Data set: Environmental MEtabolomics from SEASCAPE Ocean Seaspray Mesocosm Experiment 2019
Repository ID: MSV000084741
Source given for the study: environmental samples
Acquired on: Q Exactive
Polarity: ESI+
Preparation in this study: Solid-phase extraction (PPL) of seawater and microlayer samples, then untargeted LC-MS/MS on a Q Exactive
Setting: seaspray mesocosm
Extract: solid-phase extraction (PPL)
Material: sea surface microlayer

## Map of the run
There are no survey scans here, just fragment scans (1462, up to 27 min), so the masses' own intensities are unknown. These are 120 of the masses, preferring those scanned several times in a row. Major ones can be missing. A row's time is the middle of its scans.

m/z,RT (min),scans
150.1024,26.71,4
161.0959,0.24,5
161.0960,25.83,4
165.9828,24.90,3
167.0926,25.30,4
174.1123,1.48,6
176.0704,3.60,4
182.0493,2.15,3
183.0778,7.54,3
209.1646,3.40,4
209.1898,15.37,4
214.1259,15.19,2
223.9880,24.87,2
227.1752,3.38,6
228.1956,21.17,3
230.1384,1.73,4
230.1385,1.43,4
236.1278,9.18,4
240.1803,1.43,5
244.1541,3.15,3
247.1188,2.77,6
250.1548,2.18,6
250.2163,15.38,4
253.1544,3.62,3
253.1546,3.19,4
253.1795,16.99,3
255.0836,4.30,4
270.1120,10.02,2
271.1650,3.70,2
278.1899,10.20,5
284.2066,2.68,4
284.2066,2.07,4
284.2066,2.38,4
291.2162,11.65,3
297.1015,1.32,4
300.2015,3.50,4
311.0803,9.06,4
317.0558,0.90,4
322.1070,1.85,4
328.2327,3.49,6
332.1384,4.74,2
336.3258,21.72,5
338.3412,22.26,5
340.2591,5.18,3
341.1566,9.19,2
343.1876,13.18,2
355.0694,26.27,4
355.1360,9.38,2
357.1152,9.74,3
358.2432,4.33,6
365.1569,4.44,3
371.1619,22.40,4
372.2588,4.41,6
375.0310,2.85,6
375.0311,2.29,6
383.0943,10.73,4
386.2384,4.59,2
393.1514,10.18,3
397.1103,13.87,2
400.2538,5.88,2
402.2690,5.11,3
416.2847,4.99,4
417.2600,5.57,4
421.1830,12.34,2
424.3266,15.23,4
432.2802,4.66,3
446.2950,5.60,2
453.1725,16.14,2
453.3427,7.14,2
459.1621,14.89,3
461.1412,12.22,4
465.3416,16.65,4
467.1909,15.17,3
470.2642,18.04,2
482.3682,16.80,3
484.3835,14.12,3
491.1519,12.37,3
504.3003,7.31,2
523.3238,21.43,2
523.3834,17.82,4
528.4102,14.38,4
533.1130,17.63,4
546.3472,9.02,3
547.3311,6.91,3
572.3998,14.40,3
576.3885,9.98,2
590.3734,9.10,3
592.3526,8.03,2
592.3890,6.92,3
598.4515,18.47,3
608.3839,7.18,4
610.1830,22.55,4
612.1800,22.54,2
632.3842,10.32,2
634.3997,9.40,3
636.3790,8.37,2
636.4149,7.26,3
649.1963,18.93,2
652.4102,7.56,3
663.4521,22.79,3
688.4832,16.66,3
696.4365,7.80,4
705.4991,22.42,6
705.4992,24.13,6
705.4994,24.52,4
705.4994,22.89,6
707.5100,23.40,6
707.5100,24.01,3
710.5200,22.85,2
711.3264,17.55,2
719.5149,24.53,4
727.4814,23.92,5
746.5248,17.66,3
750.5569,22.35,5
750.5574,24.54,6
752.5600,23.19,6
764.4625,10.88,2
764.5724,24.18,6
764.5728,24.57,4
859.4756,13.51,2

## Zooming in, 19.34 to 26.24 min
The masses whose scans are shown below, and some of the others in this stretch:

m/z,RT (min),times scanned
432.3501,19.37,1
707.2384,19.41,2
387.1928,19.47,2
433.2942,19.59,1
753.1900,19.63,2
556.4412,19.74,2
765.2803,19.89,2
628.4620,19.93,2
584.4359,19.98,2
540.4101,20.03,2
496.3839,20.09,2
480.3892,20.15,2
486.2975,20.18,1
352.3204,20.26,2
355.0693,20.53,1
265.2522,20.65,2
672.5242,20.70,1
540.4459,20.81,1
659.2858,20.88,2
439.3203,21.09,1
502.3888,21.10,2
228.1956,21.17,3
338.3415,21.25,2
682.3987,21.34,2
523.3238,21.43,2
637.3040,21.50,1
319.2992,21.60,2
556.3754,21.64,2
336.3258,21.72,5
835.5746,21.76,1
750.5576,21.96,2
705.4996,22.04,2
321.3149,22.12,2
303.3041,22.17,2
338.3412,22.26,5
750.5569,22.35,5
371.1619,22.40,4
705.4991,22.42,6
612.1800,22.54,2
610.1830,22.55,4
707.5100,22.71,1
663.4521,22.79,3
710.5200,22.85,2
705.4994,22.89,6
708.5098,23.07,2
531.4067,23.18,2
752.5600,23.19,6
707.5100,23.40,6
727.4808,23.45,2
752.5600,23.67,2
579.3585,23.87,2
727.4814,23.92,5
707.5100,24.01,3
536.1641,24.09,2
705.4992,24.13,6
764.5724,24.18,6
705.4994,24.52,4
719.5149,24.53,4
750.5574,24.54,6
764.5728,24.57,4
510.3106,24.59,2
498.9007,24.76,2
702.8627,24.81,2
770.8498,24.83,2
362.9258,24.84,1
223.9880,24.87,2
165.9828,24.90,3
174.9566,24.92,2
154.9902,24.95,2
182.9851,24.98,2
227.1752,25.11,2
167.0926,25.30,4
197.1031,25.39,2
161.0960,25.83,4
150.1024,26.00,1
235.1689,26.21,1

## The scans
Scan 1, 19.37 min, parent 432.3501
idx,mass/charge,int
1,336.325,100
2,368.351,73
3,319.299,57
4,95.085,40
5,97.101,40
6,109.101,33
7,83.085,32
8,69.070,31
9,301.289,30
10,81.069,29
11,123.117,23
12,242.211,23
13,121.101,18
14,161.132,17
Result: Best ion formula, uncertain: C24H50NO3S+.
Assigned peaks: m/z 69.070 C5H9+; m/z 81.069 C6H9+; m/z 83.085 C6H11+; m/z 95.085 C7H11+; m/z 97.101 C7H13+; m/z 109.101 C8H13+; m/z 121.101 C9H13+; m/z 123.117 C9H15+; m/z 161.132 C12H17+; m/z 242.211 C14H28NO2+; m/z 301.289 C22H37+; m/z 319.299 C22H39O+; m/z 336.325 C22H42NO+; m/z 368.351 C23H46NO2+ loss of CH4OS

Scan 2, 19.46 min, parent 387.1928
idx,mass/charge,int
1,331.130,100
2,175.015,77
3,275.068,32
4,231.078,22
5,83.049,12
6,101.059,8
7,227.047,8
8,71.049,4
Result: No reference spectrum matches. Tentative formulas, best first: C19H32O6P+, score 0.51. Top candidate: [M+H]+ of C19H31O6P. Under C19H32O6P+: peaks explained: 331.130 C15H24O6P+, 275.068 C11H16O6P+, 231.078 C10H16O4P+, 227.047 C10H12O4P+, 175.015 C6H8O4P+, 101.059 C5H9O2+, 83.049 C5H7O+. Mass differences fit C4H8 to 331.130.

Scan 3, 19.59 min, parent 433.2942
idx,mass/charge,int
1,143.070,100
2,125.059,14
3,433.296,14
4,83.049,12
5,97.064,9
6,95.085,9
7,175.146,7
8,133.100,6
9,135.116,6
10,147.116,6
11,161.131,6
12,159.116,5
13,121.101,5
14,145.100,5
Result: Composition C26H41O5+; not identified further.
Assigned peaks: m/z 83.049 C5H7O+; m/z 95.085 C7H11+; m/z 97.064 C6H9O+; m/z 121.101 C9H13+; m/z 125.059 C7H9O2+; m/z 133.100 C10H13+; m/z 135.116 C10H15+; m/z 143.070 C7H11O3+; m/z 145.100 C11H13+; m/z 147.116 C11H15+; m/z 159.116 C12H15+; m/z 161.131 C12H17+; m/z 433.296 precursor

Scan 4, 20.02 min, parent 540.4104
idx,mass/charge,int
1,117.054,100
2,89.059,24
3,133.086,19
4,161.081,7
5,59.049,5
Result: Likely CCCCCCCCCCCCOCCOCCOCCOCCOCCOCCOCC(=O)OC or a close isomer (C27H54O9, [M+NH4]+). Class: Carboxylic acids and derivatives.
Assigned peaks: m/z 59.049 C3H7O+; m/z 89.059 C4H9O2+; m/z 117.054 C5H9O3+; m/z 133.086 C6H13O3+; m/z 161.081 C7H13O4+

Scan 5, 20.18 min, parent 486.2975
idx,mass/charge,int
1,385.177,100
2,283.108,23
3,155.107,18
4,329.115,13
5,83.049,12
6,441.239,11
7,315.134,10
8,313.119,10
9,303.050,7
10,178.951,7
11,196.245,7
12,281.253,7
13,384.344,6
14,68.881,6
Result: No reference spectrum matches. Tentative formulas, best first: C25H45NO6P+, score 0.50. Top candidate: [M+H]+ of C25H44NO6P. Under C25H45NO6P+: fragment formulas: 441.239 C23H38O6P+, 385.177 C19H30O6P+, 329.115 C15H22O6P+, 315.134 C15H24O5P+, 313.119 C15H22O5P+, 283.108 C14H20O4P+, 155.107 C9H15O2+, 83.049 C5H7O+. Mass differences fit C2H7N to 441.239.

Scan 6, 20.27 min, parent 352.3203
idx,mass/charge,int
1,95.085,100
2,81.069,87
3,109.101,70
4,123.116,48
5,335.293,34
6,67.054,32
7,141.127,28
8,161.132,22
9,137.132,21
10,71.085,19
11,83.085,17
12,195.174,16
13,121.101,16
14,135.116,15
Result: Tentatively the lipid FA 22:3 (C22H38O2, [M+NH4]+).
Assigned peaks: m/z 67.054 C5H7+; m/z 71.085 C5H11+; m/z 81.069 C6H9+; m/z 83.085 C6H11+; m/z 95.085 C7H11+; m/z 109.101 C8H13+; m/z 121.101 C9H13+; m/z 123.116 C9H15+; m/z 135.116 C10H15+; m/z 137.132 C10H17+; m/z 141.127 C9H17O+; m/z 161.132 C12H17+; m/z 195.174 C13H23O+; m/z 335.293 C22H39O2+ loss of NH3

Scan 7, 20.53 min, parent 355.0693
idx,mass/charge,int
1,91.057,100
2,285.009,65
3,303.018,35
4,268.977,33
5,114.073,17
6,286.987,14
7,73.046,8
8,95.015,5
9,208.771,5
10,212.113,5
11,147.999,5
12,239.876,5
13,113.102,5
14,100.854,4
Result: Reads as siloxane background ion. A better scan would help confirm this.

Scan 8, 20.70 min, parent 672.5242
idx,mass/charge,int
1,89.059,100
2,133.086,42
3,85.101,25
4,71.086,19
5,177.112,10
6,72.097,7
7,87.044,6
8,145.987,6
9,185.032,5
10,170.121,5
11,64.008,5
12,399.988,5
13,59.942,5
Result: [M+NH4]+ of C34H70O11; a weak lead is CCCCCCCCCCCCCCOCCOCCOCCOCCOCCOCCOCCOCCOCCOCCO or something close to it. Class: Organooxygen compounds.
Assigned peaks: m/z 71.086 C5H11+; m/z 85.101 C6H13+; m/z 87.044 C4H7O2+; m/z 89.059 C4H9O2+; m/z 133.086 C6H13O3+; m/z 177.112 C8H17O4+

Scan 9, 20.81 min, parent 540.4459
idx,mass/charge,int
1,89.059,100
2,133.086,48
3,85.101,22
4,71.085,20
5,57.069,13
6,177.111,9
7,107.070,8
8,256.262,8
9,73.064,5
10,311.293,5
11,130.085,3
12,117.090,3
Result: [M+NH4]+ of C28H58O8; a weak lead is CCCCCCCCCCCCCCOCCOCCOCCOCCOCCOCCOCCO or something close to it. Class: Organooxygen compounds.
Chance of each structure for C28H58O8 [M+NH4]+: CCCCCCCCCCCCCCOCCOCCOCCOCCOCCOCCOCCO (0.45); other (0.55)
Assigned peaks: m/z 57.069 C4H9+; m/z 71.085 C5H11+; m/z 73.064 C4H9O+; m/z 85.101 C6H13+; m/z 107.070 C4H11O3+

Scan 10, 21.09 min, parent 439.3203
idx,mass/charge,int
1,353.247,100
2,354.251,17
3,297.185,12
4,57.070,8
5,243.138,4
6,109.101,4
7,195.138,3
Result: Composition C29H43O3+; not identified further.
Assigned peaks: m/z 57.070 C4H9+; m/z 297.185 C20H25O2+; m/z 353.247 C24H33O2+ loss of C5H10O

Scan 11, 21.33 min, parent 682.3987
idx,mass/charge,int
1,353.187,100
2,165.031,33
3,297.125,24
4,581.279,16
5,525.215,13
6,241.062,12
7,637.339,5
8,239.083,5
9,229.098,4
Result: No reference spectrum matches. Formula: undetermined.

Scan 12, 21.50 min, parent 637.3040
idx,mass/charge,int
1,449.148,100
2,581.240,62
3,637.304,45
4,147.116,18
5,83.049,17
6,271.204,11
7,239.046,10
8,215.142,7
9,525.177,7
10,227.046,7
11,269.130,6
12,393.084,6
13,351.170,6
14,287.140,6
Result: Best ion formula, uncertain: C33H51O8P2+.
Chance of each structure for C33H50O8P2 [M+H]+: CC(C)(C)c1ccc(OP2(=O)OCC3(CO2)COP(=O)(Oc2ccc(C(C)(C)C)cc2C(C)(C)C)OC3)c(C(C)(C)C)c1 (0.41); other (0.59)
Assigned peaks: m/z 83.049 C5H7O+; m/z 147.116 C11H15+; m/z 215.142 C15H19O+; m/z 227.046 C10H12O4P+; m/z 239.046 C11H12O4P+; m/z 269.130 C14H22O3P+; m/z 271.204 C19H27O+; m/z 287.140 C14H24O4P+; m/z 351.170 C19H28O4P+; m/z 393.084 C15H23O8P2+; m/z 449.148 C19H31O8P2+; m/z 581.240 C29H43O8P2+ loss of C4H8; m/z 637.304 precursor

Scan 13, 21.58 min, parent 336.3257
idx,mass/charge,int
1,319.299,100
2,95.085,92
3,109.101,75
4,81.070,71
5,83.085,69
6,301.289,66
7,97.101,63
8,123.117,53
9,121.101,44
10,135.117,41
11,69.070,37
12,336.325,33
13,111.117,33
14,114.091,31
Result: Likely formula C22H41NO ([M+H]+, ion C22H42NO+).
Assigned peaks: m/z 69.070 C5H9+; m/z 81.070 C6H9+; m/z 83.085 C6H11+; m/z 95.085 C7H11+; m/z 97.101 C7H13+; m/z 109.101 C8H13+; m/z 111.117 C8H15+; m/z 114.091 C6H12NO+; m/z 121.101 C9H13+; m/z 123.117 C9H15+; m/z 135.117 C10H15+; m/z 301.289 C22H37+ loss of H2O + NH3; m/z 319.299 C22H39O+ loss of NH3; m/z 336.325 precursor

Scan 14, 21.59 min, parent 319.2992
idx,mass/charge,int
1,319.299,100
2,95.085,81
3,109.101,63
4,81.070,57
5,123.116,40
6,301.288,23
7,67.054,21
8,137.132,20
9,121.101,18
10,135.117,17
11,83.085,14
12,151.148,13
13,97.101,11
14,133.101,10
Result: Composition C22H39O+; not identified further. Class: Fatty Acyls.
Assigned peaks: m/z 67.054 C5H7+; m/z 81.070 C6H9+; m/z 83.085 C6H11+; m/z 95.085 C7H11+; m/z 97.101 C7H13+; m/z 109.101 C8H13+; m/z 121.101 C9H13+; m/z 123.116 C9H15+; m/z 133.101 C10H13+; m/z 135.117 C10H15+; m/z 137.132 C10H17+; m/z 151.148 C11H19+; m/z 301.288 C22H37+ loss of H2O; m/z 319.299 precursor

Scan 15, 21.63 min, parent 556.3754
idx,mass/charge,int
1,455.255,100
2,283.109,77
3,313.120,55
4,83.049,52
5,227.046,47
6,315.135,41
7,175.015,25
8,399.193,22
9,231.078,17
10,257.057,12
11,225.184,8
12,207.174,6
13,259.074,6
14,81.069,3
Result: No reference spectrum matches. Tentative formulas, best first: C30H55NO6P+, score 0.70. Top candidate: [M+H]+ of C30H54NO6P. Under C30H55NO6P+: fragment formulas: 455.255 C24H40O6P+, 399.193 C20H32O6P+, 315.135 C15H24O5P+, 313.120 C15H22O5P+, 283.109 C14H20O4P+, 257.057 C11H14O5P+, 231.078 C10H16O4P+, 227.046 C10H12O4P+, 225.184 C14H25O2+, 207.174 C14H23O+, 175.015 C6H8O4P+, 83.049 C5H7O+.

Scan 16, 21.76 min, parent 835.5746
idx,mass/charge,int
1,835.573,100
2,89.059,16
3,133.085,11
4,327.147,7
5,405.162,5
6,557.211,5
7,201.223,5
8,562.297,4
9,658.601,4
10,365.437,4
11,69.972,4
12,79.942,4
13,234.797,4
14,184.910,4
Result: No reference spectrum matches. Formula: undetermined. Low-mass fragments fit 133.085 C6H13O3+, 89.059 C4H9O2+. Possible markers: 133.085 (polyethylene glycol unit), 89.059 (polyethylene glycol unit).

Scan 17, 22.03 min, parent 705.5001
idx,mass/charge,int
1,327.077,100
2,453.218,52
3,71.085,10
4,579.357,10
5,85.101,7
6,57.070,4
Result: Best ion formula, uncertain: C45H70O4P+. Class: Organic phosphoric acids and derivatives.
Chance of each structure for C45H69O4P [M+H]+: tris(2-nonylphenyl) phosphate, CCCCCCCCCc1ccccc1OP(=O)(Oc1ccccc1CCCCCCCCC)Oc1ccccc1CCCCCCCCC (0.09); tris[2-(7-methyloctyl)phenyl] phosphate, CC(C)CCCCCCc1ccccc1OP(=O)(Oc1ccccc1CCCCCCC(C)C)Oc1ccccc1CCCCCCC(C)C (0.07); tris(4-nonylphenyl) phosphate, CCCCCCCCCc1ccc(OP(=O)(Oc2ccc(CCCCCCCCC)cc2)Oc2ccc(CCCCCCCCC)cc2)cc1 (0.07); CCCCCCC(C)(C)c1ccc(OP(=O)(Oc2ccc(C(C)(C)CCCCCC)cc2)Oc2ccc(C(C)(C)CCCCCC)cc2)cc1 (in silico) (0.04); other (0.73)
Assigned peaks: m/z 57.070 C4H9+; m/z 71.085 C5H11+; m/z 85.101 C6H13+; m/z 327.077 C18H16O4P+; m/z 453.218 C27H34O4P+; m/z 579.357 C36H52O4P+

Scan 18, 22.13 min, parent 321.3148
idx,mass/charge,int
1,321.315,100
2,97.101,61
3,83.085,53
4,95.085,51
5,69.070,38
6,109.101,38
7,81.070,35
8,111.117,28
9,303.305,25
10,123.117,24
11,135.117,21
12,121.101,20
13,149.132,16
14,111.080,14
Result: Composition C22H41O+; not identified further. Class: Fatty Acyls.
Assigned peaks: m/z 69.070 C5H9+; m/z 81.070 C6H9+; m/z 83.085 C6H11+; m/z 95.085 C7H11+; m/z 97.101 C7H13+; m/z 109.101 C8H13+; m/z 111.080 C7H11O+; m/z 111.117 C8H15+; m/z 121.101 C9H13+; m/z 123.117 C9H15+; m/z 135.117 C10H15+; m/z 149.132 C11H17+; m/z 303.305 C22H39+ loss of H2O; m/z 321.315 precursor

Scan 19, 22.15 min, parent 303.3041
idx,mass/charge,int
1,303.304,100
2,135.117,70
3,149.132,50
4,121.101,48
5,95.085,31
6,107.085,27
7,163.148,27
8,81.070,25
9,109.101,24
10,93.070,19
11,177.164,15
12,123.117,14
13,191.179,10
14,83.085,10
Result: Composition C22H39+; not identified further.
Assigned peaks: m/z 81.070 C6H9+; m/z 83.085 C6H11+; m/z 93.070 C7H9+; m/z 95.085 C7H11+; m/z 107.085 C8H11+; m/z 109.101 C8H13+; m/z 121.101 C9H13+; m/z 123.117 C9H15+; m/z 135.117 C10H15+; m/z 149.132 C11H17+; m/z 163.148 C12H19+; m/z 177.164 C13H21+; m/z 191.179 C14H23+; m/z 303.304 precursor

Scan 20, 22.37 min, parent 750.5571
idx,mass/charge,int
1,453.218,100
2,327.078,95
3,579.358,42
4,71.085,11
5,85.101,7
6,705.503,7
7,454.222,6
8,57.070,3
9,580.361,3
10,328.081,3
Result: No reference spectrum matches. Tentative formulas, best first: C47H77NO4P+, score 0.21. Low-mass fragments fit 85.101 C6H13+, 71.085 C5H11+.

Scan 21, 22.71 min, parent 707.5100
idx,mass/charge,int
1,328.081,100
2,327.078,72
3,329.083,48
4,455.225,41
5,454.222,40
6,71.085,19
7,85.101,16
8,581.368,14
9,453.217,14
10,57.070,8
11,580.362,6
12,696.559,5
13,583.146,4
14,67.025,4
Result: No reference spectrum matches. Formula: undetermined. Low-mass fragments fit 85.101 C6H13+, 71.085 C5H11+, 57.070 C4H9+.

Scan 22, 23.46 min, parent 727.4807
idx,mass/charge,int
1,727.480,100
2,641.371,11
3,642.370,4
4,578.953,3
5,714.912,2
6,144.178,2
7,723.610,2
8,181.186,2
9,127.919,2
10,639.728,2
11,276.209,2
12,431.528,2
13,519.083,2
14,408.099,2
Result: Best ion formula, uncertain: C45H69NaO4P+. Another ion of the same compound would help confirm this.

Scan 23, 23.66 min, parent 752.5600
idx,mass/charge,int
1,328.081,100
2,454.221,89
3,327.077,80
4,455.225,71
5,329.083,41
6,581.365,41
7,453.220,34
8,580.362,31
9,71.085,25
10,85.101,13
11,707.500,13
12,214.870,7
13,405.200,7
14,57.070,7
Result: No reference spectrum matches. Formula: undetermined. Mass differences fit C2H7N to 707.500. Low-mass fragments fit 85.101 C6H13+, 71.085 C5H11+, 57.070 C4H9+.

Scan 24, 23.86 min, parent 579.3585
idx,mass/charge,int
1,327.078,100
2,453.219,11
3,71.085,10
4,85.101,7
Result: Likely formula C36H51O4P ([M+H]+, ion C36H52O4P+). Class: Organic phosphoric acids and derivatives.
Chance of each structure for C36H51O4P [M+H]+: bis(4-nonylphenyl) phenyl phosphate, CCCCCCCCCc1ccc(OP(=O)(Oc2ccccc2)Oc2ccc(CCCCCCCCC)cc2)cc1 (0.05); bis(2-nonylphenyl) phenyl phosphate, CCCCCCCCCc1ccccc1OP(=O)(Oc1ccccc1)Oc1ccccc1CCCCCCCCC (0.05); other (0.90)
Assigned peaks: m/z 71.085 C5H11+; m/z 85.101 C6H13+; m/z 327.078 C18H16O4P+; m/z 453.219 C27H34O4P+

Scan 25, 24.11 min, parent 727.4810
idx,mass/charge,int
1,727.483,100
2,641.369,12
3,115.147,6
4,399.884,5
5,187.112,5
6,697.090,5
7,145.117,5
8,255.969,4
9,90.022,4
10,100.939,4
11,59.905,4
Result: Best ion formula, uncertain: C45H69NaO4P+. Another ion of the same compound would help confirm this.

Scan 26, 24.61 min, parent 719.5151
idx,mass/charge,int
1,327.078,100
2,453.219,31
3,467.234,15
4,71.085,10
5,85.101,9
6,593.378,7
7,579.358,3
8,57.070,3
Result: Likely formula C46H71O4P ([M+H]+, ion C46H72O4P+).
Assigned peaks: m/z 71.085 C5H11+; m/z 85.101 C6H13+; m/z 327.078 C18H16O4P+; m/z 453.219 C27H34O4P+; m/z 467.234 C28H36O4P+

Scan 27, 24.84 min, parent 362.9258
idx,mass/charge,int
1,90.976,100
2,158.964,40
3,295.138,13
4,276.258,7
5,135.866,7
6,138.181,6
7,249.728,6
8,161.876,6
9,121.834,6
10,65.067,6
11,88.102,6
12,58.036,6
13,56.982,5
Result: Reads as salt cluster ion.

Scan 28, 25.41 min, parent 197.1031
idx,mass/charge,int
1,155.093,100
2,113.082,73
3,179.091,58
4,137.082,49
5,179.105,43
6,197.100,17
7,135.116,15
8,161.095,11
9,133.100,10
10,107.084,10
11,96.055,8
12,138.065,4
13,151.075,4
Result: Likely formula C8H12N4O2 ([M+H]+, ion C8H13N4O2+).
Assigned peaks: m/z 96.055 C4H6N3+; m/z 113.082 C4H9N4+ loss of C4H4O2; m/z 137.082 C6H9N4+ loss of C2H4O2; m/z 138.065 C6H8N3O+ loss of C2H5NO; m/z 155.093 C6H11N4O+ loss of C2H2O

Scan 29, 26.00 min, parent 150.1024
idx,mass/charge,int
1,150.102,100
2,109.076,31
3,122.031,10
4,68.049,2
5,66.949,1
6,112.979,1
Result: Composition C8H12N3+; not identified further.
Assigned peaks: m/z 68.049 C4H6N+ loss of C4H6N2; m/z 109.076 C6H9N2+ loss of C2H3N; m/z 150.102 precursor

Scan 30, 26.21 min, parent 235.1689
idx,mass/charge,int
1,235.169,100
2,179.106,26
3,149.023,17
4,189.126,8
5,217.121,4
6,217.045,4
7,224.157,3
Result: Composition C15H23O2+; not identified further.
Assigned peaks: m/z 179.106 C11H15O2+ loss of C4H8; m/z 189.126 C13H17O+ loss of C2H6O; m/z 235.169 precursor

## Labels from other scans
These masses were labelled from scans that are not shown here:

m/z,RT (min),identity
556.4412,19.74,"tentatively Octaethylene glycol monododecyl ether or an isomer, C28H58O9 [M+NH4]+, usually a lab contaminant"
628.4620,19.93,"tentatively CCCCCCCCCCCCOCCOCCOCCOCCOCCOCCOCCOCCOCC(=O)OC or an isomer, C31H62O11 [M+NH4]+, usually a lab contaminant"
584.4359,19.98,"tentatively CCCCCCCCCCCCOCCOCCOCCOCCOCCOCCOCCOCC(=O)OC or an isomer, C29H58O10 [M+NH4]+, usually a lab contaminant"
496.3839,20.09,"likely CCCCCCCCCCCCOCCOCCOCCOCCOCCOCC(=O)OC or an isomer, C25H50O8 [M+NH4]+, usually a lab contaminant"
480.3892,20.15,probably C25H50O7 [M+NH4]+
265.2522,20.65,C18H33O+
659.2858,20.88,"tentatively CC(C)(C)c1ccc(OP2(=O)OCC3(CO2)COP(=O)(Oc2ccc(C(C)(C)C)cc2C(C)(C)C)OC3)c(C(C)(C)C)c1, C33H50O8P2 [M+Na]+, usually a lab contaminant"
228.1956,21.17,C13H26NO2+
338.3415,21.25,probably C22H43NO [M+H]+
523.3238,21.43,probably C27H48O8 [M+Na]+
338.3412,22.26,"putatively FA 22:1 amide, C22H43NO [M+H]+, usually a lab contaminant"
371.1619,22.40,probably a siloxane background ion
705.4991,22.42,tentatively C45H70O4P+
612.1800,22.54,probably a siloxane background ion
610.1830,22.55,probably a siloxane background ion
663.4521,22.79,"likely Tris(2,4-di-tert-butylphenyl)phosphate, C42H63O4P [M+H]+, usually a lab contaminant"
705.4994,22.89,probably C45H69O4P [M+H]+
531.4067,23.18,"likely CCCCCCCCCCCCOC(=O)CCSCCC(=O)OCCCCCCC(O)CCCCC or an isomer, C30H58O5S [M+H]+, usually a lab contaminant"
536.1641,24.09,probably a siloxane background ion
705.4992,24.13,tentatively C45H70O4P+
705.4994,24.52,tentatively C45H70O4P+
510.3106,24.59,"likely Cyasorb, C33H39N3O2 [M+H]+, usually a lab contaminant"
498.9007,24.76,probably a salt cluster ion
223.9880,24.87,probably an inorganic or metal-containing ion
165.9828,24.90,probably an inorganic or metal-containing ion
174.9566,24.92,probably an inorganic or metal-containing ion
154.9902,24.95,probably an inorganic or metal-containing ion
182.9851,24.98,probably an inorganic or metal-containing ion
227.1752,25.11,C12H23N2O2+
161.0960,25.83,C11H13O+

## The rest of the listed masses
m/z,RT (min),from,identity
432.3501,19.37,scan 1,tentatively C24H50NO3S+
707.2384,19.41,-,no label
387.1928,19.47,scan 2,no label
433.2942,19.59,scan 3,C26H41O5+
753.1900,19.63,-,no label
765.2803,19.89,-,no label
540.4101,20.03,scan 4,"likely CCCCCCCCCCCCOCCOCCOCCOCCOCCOCCOCC(=O)OC or an isomer, C27H54O9 [M+NH4]+, usually a lab contaminant"
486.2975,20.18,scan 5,no label
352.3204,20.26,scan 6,"tentatively FA 22:3, C22H38O2 [M+NH4]+"
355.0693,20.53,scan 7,probably a siloxane background ion
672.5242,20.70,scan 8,"tentatively CCCCCCCCCCCCCCOCCOCCOCCOCCOCCOCCOCCOCCOCCOCCO or an isomer, C34H70O11 [M+NH4]+, usually a lab contaminant"
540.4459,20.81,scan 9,"tentatively CCCCCCCCCCCCCCOCCOCCOCCOCCOCCOCCOCCO or an isomer, C28H58O8 [M+NH4]+, usually a lab contaminant"
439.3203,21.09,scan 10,C29H43O3+
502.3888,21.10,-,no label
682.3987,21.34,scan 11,no label
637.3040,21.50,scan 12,tentatively C33H51O8P2+
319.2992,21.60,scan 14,C22H39O+
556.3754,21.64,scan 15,no label
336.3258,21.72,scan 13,probably C22H41NO [M+H]+
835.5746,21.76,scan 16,no label
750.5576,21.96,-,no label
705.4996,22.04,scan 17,tentatively C45H70O4P+
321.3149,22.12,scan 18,C22H41O+
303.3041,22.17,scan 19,C22H39+
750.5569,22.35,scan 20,no label
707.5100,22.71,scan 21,no label
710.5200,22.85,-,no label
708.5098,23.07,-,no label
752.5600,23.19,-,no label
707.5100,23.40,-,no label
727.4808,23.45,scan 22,tentatively C45H69NaO4P+
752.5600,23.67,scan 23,no label
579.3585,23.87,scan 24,probably C36H51O4P [M+H]+
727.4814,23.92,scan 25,tentatively C45H69NaO4P+
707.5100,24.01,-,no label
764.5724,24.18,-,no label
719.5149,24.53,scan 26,probably C46H71O4P [M+H]+
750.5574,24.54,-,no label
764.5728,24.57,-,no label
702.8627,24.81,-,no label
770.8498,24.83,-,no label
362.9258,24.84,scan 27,probably a salt cluster ion
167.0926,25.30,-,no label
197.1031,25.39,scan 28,probably C8H12N4O2 [M+H]+
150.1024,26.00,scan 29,C8H12N3+
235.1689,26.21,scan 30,C15H23O2+